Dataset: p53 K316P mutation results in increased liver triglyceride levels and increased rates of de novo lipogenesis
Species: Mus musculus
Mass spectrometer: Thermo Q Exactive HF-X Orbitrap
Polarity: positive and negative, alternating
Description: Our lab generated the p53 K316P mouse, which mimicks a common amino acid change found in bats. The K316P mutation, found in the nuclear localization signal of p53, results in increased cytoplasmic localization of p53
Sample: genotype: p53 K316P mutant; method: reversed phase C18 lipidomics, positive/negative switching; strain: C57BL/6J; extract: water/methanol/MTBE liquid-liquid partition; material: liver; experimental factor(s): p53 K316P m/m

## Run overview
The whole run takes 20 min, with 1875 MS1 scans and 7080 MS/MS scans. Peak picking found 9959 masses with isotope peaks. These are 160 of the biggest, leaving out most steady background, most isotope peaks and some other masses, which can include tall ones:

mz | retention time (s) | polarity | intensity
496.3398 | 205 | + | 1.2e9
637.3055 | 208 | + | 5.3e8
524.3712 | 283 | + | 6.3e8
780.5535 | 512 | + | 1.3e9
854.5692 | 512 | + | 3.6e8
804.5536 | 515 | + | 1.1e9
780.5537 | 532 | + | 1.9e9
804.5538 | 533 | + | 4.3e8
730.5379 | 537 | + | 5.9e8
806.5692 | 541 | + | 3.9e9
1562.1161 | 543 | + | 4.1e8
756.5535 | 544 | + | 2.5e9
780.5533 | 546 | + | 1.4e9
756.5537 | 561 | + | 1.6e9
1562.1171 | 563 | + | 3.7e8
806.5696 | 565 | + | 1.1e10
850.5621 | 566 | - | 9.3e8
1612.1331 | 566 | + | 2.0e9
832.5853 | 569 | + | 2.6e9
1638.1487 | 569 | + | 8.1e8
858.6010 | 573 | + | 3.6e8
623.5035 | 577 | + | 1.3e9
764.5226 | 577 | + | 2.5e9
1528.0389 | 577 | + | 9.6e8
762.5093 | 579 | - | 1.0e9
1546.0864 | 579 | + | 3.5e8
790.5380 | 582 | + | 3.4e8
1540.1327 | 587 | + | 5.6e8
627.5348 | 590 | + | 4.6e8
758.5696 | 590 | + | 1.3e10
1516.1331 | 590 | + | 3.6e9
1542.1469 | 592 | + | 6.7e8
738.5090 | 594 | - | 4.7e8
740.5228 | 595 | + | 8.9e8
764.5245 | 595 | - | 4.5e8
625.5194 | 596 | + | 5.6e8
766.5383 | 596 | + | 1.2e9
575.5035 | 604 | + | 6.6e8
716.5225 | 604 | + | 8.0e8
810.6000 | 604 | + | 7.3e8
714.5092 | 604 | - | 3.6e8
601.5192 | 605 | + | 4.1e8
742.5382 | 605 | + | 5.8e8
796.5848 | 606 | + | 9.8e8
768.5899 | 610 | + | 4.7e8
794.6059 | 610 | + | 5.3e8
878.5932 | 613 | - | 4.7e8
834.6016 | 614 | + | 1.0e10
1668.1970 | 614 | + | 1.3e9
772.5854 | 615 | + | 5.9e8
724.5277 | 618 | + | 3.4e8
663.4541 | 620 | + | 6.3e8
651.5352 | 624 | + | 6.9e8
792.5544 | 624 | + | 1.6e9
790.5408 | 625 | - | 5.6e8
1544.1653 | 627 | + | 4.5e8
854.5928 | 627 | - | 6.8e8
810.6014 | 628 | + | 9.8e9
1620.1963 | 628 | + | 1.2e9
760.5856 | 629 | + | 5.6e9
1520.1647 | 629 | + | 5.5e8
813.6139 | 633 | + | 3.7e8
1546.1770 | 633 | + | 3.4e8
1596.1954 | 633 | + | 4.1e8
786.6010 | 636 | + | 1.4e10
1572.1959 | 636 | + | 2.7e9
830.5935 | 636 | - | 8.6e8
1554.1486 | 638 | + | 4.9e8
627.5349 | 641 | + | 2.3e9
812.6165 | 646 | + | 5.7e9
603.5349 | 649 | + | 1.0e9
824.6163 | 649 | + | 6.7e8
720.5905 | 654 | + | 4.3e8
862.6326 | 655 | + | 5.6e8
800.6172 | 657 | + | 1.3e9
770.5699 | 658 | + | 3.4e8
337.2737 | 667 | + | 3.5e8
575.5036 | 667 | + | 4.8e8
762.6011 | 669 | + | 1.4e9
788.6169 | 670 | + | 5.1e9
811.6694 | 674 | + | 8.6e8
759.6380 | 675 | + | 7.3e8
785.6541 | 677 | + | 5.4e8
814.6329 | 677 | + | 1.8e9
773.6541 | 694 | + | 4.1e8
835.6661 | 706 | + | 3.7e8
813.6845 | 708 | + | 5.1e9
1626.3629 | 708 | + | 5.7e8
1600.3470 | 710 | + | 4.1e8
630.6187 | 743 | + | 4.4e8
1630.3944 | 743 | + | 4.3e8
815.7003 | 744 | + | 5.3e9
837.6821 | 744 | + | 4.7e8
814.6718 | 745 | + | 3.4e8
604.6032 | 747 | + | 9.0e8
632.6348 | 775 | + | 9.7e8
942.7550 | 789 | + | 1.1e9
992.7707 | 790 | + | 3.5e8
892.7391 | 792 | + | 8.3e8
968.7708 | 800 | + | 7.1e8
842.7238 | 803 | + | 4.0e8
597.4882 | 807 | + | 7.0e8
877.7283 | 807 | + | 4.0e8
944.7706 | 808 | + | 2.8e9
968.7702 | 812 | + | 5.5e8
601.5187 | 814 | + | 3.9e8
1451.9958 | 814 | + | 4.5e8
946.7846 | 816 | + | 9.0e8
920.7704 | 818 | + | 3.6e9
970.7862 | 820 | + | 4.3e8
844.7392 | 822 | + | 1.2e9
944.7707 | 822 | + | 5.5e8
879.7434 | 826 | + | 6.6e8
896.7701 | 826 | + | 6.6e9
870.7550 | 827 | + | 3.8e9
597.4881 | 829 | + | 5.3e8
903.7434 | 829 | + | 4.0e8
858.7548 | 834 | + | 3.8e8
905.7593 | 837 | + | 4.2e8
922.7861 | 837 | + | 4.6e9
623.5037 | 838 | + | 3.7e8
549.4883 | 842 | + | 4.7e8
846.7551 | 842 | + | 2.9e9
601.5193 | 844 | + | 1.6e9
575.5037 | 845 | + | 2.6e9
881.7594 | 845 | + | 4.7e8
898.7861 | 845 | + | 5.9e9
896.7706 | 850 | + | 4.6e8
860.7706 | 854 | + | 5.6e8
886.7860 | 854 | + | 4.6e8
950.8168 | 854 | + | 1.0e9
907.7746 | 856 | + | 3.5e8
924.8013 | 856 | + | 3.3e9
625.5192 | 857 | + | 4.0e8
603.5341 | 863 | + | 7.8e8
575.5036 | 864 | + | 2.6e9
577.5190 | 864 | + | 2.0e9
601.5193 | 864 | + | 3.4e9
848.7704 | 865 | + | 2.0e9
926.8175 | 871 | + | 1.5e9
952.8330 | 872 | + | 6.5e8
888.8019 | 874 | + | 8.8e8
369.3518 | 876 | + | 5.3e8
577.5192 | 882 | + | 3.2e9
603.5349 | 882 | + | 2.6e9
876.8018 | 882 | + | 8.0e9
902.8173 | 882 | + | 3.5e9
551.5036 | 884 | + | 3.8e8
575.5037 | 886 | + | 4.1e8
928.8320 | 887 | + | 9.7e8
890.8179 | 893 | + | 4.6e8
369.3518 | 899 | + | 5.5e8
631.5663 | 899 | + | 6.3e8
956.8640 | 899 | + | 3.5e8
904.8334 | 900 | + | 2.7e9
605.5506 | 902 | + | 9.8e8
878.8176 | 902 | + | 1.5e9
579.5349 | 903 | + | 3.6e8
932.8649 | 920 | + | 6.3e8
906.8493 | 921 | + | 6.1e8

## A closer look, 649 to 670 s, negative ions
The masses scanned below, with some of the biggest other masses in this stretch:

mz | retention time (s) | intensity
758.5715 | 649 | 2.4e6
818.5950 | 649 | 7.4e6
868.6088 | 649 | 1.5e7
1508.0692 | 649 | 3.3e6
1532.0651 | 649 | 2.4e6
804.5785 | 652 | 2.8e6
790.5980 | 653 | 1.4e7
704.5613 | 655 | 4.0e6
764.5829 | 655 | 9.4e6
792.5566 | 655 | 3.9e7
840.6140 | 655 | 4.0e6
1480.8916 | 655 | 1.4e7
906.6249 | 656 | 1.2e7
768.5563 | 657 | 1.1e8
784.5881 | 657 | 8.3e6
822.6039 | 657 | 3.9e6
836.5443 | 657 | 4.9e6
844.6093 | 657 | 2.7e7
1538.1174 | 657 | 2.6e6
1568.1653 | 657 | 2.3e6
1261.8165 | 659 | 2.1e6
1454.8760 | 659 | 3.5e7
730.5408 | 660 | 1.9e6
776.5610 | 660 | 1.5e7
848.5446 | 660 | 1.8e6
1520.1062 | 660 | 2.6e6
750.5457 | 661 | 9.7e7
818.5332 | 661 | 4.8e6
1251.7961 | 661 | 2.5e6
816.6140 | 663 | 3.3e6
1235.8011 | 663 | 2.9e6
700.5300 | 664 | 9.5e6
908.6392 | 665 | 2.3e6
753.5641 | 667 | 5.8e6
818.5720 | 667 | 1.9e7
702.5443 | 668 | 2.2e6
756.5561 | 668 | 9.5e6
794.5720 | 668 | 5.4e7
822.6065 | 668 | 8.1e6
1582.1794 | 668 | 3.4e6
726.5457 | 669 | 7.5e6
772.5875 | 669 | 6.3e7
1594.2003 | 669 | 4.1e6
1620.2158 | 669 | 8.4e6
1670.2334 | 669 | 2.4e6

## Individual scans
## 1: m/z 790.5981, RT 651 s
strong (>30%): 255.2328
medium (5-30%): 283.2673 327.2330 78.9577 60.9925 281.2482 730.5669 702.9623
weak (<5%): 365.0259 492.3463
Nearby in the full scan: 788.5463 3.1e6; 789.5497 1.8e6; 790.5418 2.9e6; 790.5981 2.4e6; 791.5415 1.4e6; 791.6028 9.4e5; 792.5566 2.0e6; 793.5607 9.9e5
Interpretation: Probably PE O-36:1, C41H82NO7P, as [M+CH3COO]-. This ion alone may not settle the call. The spectrum may be mixed.
Fragment ions: 60.9925 CHO3-; 255.2328 C16H31O2-; 492.3463 C25H51NO6P-

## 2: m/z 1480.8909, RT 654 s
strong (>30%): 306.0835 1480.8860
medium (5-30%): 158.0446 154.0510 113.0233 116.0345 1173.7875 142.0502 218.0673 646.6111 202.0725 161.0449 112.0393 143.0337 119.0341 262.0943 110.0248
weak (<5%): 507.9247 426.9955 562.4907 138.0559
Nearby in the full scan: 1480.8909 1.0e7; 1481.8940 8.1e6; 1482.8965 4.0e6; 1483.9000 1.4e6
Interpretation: Likely formula C73H131N3O27 ([M-H]-, ion C73H130N3O27-).
Ranked candidates for C73H131N3O27 [M-H]-: CCCCCCCCC=CCCCCCCCCCCCCCC(=O)NC(COC1OC(CO)C(OC2OC(CO)C(OC3OC(CO)C(O)C(O)C3NC(C)=O)C(OC3(C(=O)O)CC(O)C(NC(=O)CO)C(C(O)C(O)CO)O3)C2O)C(O)C1O)C(O)C=CCCCCCCCCCCCCC 48%; other 52%
Fragment ions: 110.0248 C5H4NO2-; 113.0233 C3H3N3O2-•; 138.0559 C7H8NO2-; 154.0510 C7H8NO3-; 202.0725 C8H12NO5-; 218.0673 C8H12NO6-; 262.0943 C10H16NO7-; 306.0835 C11H16NO9-; 1480.8860 C73H130N3O27- precursor

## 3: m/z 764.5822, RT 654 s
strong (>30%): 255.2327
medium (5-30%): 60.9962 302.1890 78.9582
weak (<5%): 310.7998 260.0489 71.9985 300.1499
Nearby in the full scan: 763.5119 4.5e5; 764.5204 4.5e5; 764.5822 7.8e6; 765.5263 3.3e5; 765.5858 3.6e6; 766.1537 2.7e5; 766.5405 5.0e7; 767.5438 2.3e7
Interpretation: Ion formula C41H83NO9P-; adduct and structure open. Likely class: Glycerophospholipids.
Fragment ions: 255.2327 C16H31O2-; 302.1890 C15H29NO3P-

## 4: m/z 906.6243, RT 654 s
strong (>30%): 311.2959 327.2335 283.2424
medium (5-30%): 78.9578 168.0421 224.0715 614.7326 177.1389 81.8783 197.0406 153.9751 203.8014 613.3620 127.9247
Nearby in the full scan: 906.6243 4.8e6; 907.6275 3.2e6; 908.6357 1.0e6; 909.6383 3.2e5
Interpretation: A weak lead: PC 42:6, C50H88NO8P, [M+HCOO]-. The call may need more than this one scan.
Fragment ions: 224.0715 C14H10NO2-; 311.2959 C20H39O2-; 327.2335 C22H31O2-

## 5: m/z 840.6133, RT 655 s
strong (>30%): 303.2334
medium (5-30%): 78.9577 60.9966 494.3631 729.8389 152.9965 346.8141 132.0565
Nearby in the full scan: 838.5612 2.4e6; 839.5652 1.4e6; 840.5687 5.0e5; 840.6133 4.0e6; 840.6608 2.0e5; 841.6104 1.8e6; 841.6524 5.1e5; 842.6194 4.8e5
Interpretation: A weak lead: PC O-38:4, C46H86NO7P, [M+HCOO]-.
Fragment ions: 152.9965 C3H6O5P-; 303.2334 C20H31O2-; 494.3631 C25H53NO6P-

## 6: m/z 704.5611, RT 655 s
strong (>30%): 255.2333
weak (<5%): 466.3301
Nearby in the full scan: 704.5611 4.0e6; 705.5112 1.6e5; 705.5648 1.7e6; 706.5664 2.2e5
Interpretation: Ion formula C39H79NO7P-; adduct and structure open.
Fragment ions: 255.2333 C16H31O2-; 466.3301 C23H49NO6P-

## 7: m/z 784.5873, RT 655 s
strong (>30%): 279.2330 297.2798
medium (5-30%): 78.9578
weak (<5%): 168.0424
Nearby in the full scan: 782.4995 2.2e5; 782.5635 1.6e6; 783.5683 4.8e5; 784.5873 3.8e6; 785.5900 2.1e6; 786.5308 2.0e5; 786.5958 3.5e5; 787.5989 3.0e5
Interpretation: Likely formula C44H84NO8P ([M-H]-, ion C44H83NO8P-).
Fragment ions: 279.2330 C18H31O2-; 297.2798 C19H37O2-

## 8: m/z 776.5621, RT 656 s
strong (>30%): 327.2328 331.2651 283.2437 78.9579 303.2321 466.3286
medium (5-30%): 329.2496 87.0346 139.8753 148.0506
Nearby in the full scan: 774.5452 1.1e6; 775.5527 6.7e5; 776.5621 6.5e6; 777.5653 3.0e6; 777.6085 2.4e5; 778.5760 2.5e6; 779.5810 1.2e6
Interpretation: Likely formula C45H80NO7P ([M-H]-, ion C45H79NO7P-). This scan alone may not settle the call.
Fragment ions: 283.2437 C21H31-; 329.2496 C22H33O2-; 331.2651 C22H35O2-

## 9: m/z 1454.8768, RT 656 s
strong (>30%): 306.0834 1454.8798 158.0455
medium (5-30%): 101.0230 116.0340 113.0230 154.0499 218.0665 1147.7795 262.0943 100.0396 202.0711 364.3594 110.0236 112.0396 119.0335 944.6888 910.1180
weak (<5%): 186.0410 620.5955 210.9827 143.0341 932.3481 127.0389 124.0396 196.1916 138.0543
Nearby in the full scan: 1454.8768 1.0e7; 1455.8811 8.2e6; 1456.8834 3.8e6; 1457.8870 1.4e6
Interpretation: Tentatively CCCCCCCCCCCCCC=CC(O)C(COC1OC(CO)C(OC2OC(CO)C(OC3OC(CO)C(O)C(O)C3NC(C)=O)C(OC3(C(=O)O)CC(O)C(NC(=O)CO)C(C(O)C(O)CO)O3)C2O)C(O)C1O)NC(=O)CCCCCCCCCCCCCCCCCCCCC or a related isomer (C71H129N3O27, [M-H]-).
Ranked candidates for C71H129N3O27 [M-H]-: CCCCCCCCCCCCCC=CC(O)C(COC1OC(CO)C(OC2OC(CO)C(OC3OC(CO)C(O)C(O)C3NC(C)=O)C(OC3(C(=O)O)CC(O)C(NC(=O)CO)C(C(O)C(O)CO)O3)C2O)C(O)C1O)NC(=O)CCCCCCCCCCCCCCCCCCCCC 16%; other 84%
Fragment ions: 113.0230 C3H3N3O2-•; 158.0455 C6H8NO4-; 186.0410 C7H8NO5-; 262.0943 C10H16NO7-; 306.0834 C11H16NO9-; 364.3594 C24H46NO-; 1147.7795 C61H111O19-; 1454.8798 C71H128N3O27- precursor

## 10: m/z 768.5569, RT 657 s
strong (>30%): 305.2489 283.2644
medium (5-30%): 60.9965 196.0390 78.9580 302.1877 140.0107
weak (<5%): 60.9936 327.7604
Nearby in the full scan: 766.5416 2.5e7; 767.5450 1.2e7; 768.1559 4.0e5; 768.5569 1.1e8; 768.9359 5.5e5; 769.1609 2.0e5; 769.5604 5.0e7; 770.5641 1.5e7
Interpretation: The fragments point to phosphatidylethanolamine: PE 18:0_20:3, C43H80NO8P, [M-H]-.
Fragment ions: 60.9936 CHO3-; 196.0390 C5H11NO5P-; 283.2644 C18H35O2-; 305.2489 C20H33O2-

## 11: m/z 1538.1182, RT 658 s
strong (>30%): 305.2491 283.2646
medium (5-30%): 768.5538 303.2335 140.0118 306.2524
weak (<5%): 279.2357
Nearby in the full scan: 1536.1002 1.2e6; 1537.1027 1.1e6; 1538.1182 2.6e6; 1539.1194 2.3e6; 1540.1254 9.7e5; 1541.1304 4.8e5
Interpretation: Elutes with scan 10, and the two masses fit one molecule, C43H80NO8P, as [M-H]- there and [2M-H]- here. [2M-H]- of PE 38:3, C43H80NO8P. This ion alone may not settle the call.
Fragment ions: 140.0118 C2H7NO4P-; 283.2646 C18H35O2-; 303.2335 C20H31O2-; 305.2491 C20H33O2-

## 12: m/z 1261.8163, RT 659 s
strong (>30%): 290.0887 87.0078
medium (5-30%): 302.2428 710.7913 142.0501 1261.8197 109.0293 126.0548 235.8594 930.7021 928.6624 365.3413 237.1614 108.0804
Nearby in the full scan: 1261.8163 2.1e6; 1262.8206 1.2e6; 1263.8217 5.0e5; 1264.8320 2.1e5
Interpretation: Likely formula C65H118N2O21 ([M-H]-, ion C65H117N2O21-). This scan alone may not settle the call.
Ranked candidates for C65H118N2O21 [M-H]-: GM3 d18:1/24:1, CCCCCCCCC=CCCCCCCCCCCCCCC(=O)NC(COC1OC(CO)C(OC2OC(CO)C(O)C(OC3(C(=O)O)CC(O)C(NC(C)=O)C(C(O)C(O)CO)O3)C2O)C(O)C1O)C(O)C=CCCCCCCCCCCCCC 44%; GM3 d20:1/22:1, CCCCCCCCC=CCCCCCCCCCCCC(=O)NC(COC1OC(CO)C(OC2OC(CO)C(O)C(OC3(C(=O)O)CC(O)C(NC(C)=O)C(C(O)C(O)CO)O3)C2O)C(O)C1O)C(O)C=CCCCCCCCCCCCCCCC 6%; GM3 d20:0/22:2, CCCCCC=CCC=CCCCCCCCCCCCC(=O)NC(COC1OC(CO)C(OC2OC(CO)C(O)C(OC3(C(=O)O)CC(O)C(NC(C)=O)C(C(O)C(O)CO)O3)C2O)C(O)C1O)C(O)CCCCCCCCCCCCCCCCC 3%; other 47%
Fragment ions: 109.0293 C6H5O2-; 237.1614 C13H21N2O2-; 290.0887 C11H16NO8-; 928.6624 C47H94NO16-; 1261.8197 C65H117N2O21- precursor

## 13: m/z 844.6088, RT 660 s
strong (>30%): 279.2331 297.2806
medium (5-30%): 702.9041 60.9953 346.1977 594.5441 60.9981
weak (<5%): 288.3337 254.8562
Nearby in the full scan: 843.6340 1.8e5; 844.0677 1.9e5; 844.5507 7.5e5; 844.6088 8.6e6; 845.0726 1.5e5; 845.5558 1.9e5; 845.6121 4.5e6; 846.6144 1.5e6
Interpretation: Probably PC 36:2, C44H84NO8P, as [M+CH3COO]-. This ion alone may not settle the call.
Fragment ions: 279.2331 C18H31O2-; 297.2806 C19H37O2-

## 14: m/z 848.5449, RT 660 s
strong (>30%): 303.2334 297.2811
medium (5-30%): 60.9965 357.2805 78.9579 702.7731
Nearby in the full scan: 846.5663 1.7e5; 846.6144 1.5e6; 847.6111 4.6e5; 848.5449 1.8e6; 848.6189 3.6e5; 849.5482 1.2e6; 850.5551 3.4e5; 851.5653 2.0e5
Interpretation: Probably PS 41:6, C47H80NO10P, as [M-H]-.
Fragment ions: 297.2811 C19H37O2-; 303.2334 C20H31O2-; 357.2805 C24H37O2-

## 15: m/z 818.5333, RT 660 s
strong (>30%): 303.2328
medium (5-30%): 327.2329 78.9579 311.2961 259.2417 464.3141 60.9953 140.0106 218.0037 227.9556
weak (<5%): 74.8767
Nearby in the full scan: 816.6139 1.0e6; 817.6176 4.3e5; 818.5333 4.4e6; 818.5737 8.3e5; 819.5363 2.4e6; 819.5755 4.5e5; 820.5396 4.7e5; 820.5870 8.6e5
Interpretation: [M-H+HCOONa]- of PE O-38:5, C43H78NO7P. This ion alone may not settle the call.
Fragment ions: 227.9556 C3H3NO9P-; 311.2961 C20H39O2-; 464.3141 C21H48NNaO6P-

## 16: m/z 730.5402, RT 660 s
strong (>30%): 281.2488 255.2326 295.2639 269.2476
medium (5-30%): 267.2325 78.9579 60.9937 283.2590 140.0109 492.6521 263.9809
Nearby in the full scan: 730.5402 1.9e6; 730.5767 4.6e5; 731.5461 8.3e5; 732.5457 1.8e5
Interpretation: [M-H]- of PE 35:1, C40H78NO8P (rule-based lipid annotation).
Fragment ions: 60.9937 CHO3-; 281.2488 C18H33O2-; 295.2639 C19H35O2-

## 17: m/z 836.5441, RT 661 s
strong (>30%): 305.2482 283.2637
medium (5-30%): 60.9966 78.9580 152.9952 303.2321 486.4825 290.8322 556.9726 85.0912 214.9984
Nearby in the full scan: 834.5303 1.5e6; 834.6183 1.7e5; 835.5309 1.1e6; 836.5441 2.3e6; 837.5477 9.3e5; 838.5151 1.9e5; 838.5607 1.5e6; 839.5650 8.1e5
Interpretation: Comes out with scan 10, and together they fit one molecule, C43H80NO8P, as [M-H]- there and [M-H+HCOONa]- here. From this scan alone: Tentative composition C46H79NO10P-. This scan alone may not settle the call.

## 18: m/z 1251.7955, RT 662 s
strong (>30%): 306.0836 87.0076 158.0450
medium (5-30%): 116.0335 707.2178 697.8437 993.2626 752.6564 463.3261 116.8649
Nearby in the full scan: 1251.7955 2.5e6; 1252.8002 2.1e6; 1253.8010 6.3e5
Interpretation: Likely formula C63H116N2O22 ([M-H]-, ion C63H115N2O22-).

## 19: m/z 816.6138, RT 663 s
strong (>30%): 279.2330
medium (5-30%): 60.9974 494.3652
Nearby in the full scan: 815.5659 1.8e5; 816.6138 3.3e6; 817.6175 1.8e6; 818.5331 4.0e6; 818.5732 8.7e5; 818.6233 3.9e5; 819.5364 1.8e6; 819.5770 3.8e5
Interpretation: A weak lead: PC O-36:2, C44H86NO7P, [M+HCOO]-.
Fragment ions: 279.2330 C18H31O2-; 494.3652 C25H53NO6P-

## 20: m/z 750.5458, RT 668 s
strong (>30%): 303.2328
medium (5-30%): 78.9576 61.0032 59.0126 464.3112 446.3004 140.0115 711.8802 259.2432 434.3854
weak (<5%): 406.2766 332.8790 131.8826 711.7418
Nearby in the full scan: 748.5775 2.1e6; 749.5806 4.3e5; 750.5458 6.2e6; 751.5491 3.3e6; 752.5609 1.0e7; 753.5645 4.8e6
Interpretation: Elutes with scan 15, and the two masses fit one molecule, C43H78NO7P, as [M-H+HCOONa]- there and [M-H]- here. Probably PE O-38:5, C43H78NO7P, as [M-H]-. This scan alone may not settle the call.
Fragment ions: 140.0115 C2H7NO4P-; 259.2432 C19H31-; 303.2328 C20H31O2-; 406.2766 C27H36NO2-

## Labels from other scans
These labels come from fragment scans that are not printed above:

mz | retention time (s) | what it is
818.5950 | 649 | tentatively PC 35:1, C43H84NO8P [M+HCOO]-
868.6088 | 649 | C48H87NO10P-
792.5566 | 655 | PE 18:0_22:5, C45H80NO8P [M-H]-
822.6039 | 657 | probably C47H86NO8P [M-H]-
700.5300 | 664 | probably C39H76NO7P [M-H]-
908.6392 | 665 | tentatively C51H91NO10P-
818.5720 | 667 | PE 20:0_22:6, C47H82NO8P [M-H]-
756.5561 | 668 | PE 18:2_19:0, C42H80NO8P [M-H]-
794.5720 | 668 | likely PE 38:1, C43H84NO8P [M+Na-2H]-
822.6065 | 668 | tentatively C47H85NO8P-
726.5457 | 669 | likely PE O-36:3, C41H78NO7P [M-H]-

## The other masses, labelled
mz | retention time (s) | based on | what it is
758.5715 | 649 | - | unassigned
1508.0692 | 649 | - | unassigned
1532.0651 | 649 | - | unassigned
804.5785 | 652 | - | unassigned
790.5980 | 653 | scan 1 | likely PE O-36:1, C41H82NO7P [M+CH3COO]- (the spectrum may be mixed)
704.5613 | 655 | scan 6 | C39H79NO7P-
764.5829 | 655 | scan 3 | C41H83NO9P-
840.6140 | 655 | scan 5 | tentatively PC O-38:4, C46H86NO7P [M+HCOO]-
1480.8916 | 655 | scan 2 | probably C73H131N3O27 [M-H]-
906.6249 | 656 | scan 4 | tentatively PC 42:6, C50H88NO8P [M+HCOO]-
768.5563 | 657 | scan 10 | PE 18:0_20:3, C43H80NO8P [M-H]-
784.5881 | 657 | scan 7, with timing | probably [M-H]- of the molecule that gives 844.6093 (likely PC 36:2)
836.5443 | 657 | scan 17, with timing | tentatively C46H79NO10P-, though it may just be [M-H+HCOONa]- of the molecule that gives 768.5563 (PE 18:0_20:3)
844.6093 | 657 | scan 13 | likely PC 36:2, C44H84NO8P [M+CH3COO]-
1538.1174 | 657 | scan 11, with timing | probably [2M-H]- of the molecule that gives 768.5563 (PE 18:0_20:3)
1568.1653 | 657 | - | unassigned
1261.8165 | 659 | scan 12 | probably C65H118N2O21 [M-H]-
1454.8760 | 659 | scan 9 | tentatively CCCCCCCCCCCCCC=CC(O)C(COC1OC(CO)C(OC2OC(CO)C(OC3OC(CO)C(O)C(O)C3NC(C)=O)C(OC3(C(=O)O)CC(O)C(NC(=O)CO)C(C(O)C(O)CO)O3)C2O)C(O)C1O)NC(=O)CCCCCCCCCCCCCCCCCCCCC or an isomer, C71H129N3O27 [M-H]-
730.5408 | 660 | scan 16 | PE 35:1, C40H78NO8P [M-H]-
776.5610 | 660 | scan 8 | probably C45H80NO7P [M-H]-
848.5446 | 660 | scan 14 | likely PS 41:6, C47H80NO10P [M-H]-
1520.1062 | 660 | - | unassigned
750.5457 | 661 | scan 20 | likely PE O-38:5, C43H78NO7P [M-H]-
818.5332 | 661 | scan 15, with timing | probably [M-H+HCOONa]- of the molecule that gives 750.5457 (likely PE O-38:5)
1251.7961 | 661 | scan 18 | probably C63H116N2O22 [M-H]-
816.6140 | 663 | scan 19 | tentatively PC O-36:2, C44H86NO7P [M+HCOO]-
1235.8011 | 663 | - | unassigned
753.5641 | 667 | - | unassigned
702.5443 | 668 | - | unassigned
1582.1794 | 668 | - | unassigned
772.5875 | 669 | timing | probably [M-H]- of the molecule that gives 794.5720 (likely PE 38:1)
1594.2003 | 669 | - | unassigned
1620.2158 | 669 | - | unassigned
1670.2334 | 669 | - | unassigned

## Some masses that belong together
- At 657 s, 2 masses probably come from one molecule, PE 18:0_20:3 (C43H80NO8P): 768.5563 [M-H]- and 1538.1174 [2M-H]-.
- At 657 s, 2 masses probably come from one molecule, likely PC 36:2 (C44H84NO8P): 844.6093 [M+CH3COO]- and 784.5881 [M-H]-.
- At 661 s, 2 masses probably come from one molecule, likely PE O-38:5 (C43H78NO7P): 750.5457 [M-H]- and 818.5332 [M-H+HCOONa]-.
- At 668 s, 2 masses probably come from one molecule, likely PE 38:1 (C43H84NO8P): 794.5720 [M+Na-2H]- and 772.5875 [M-H]-.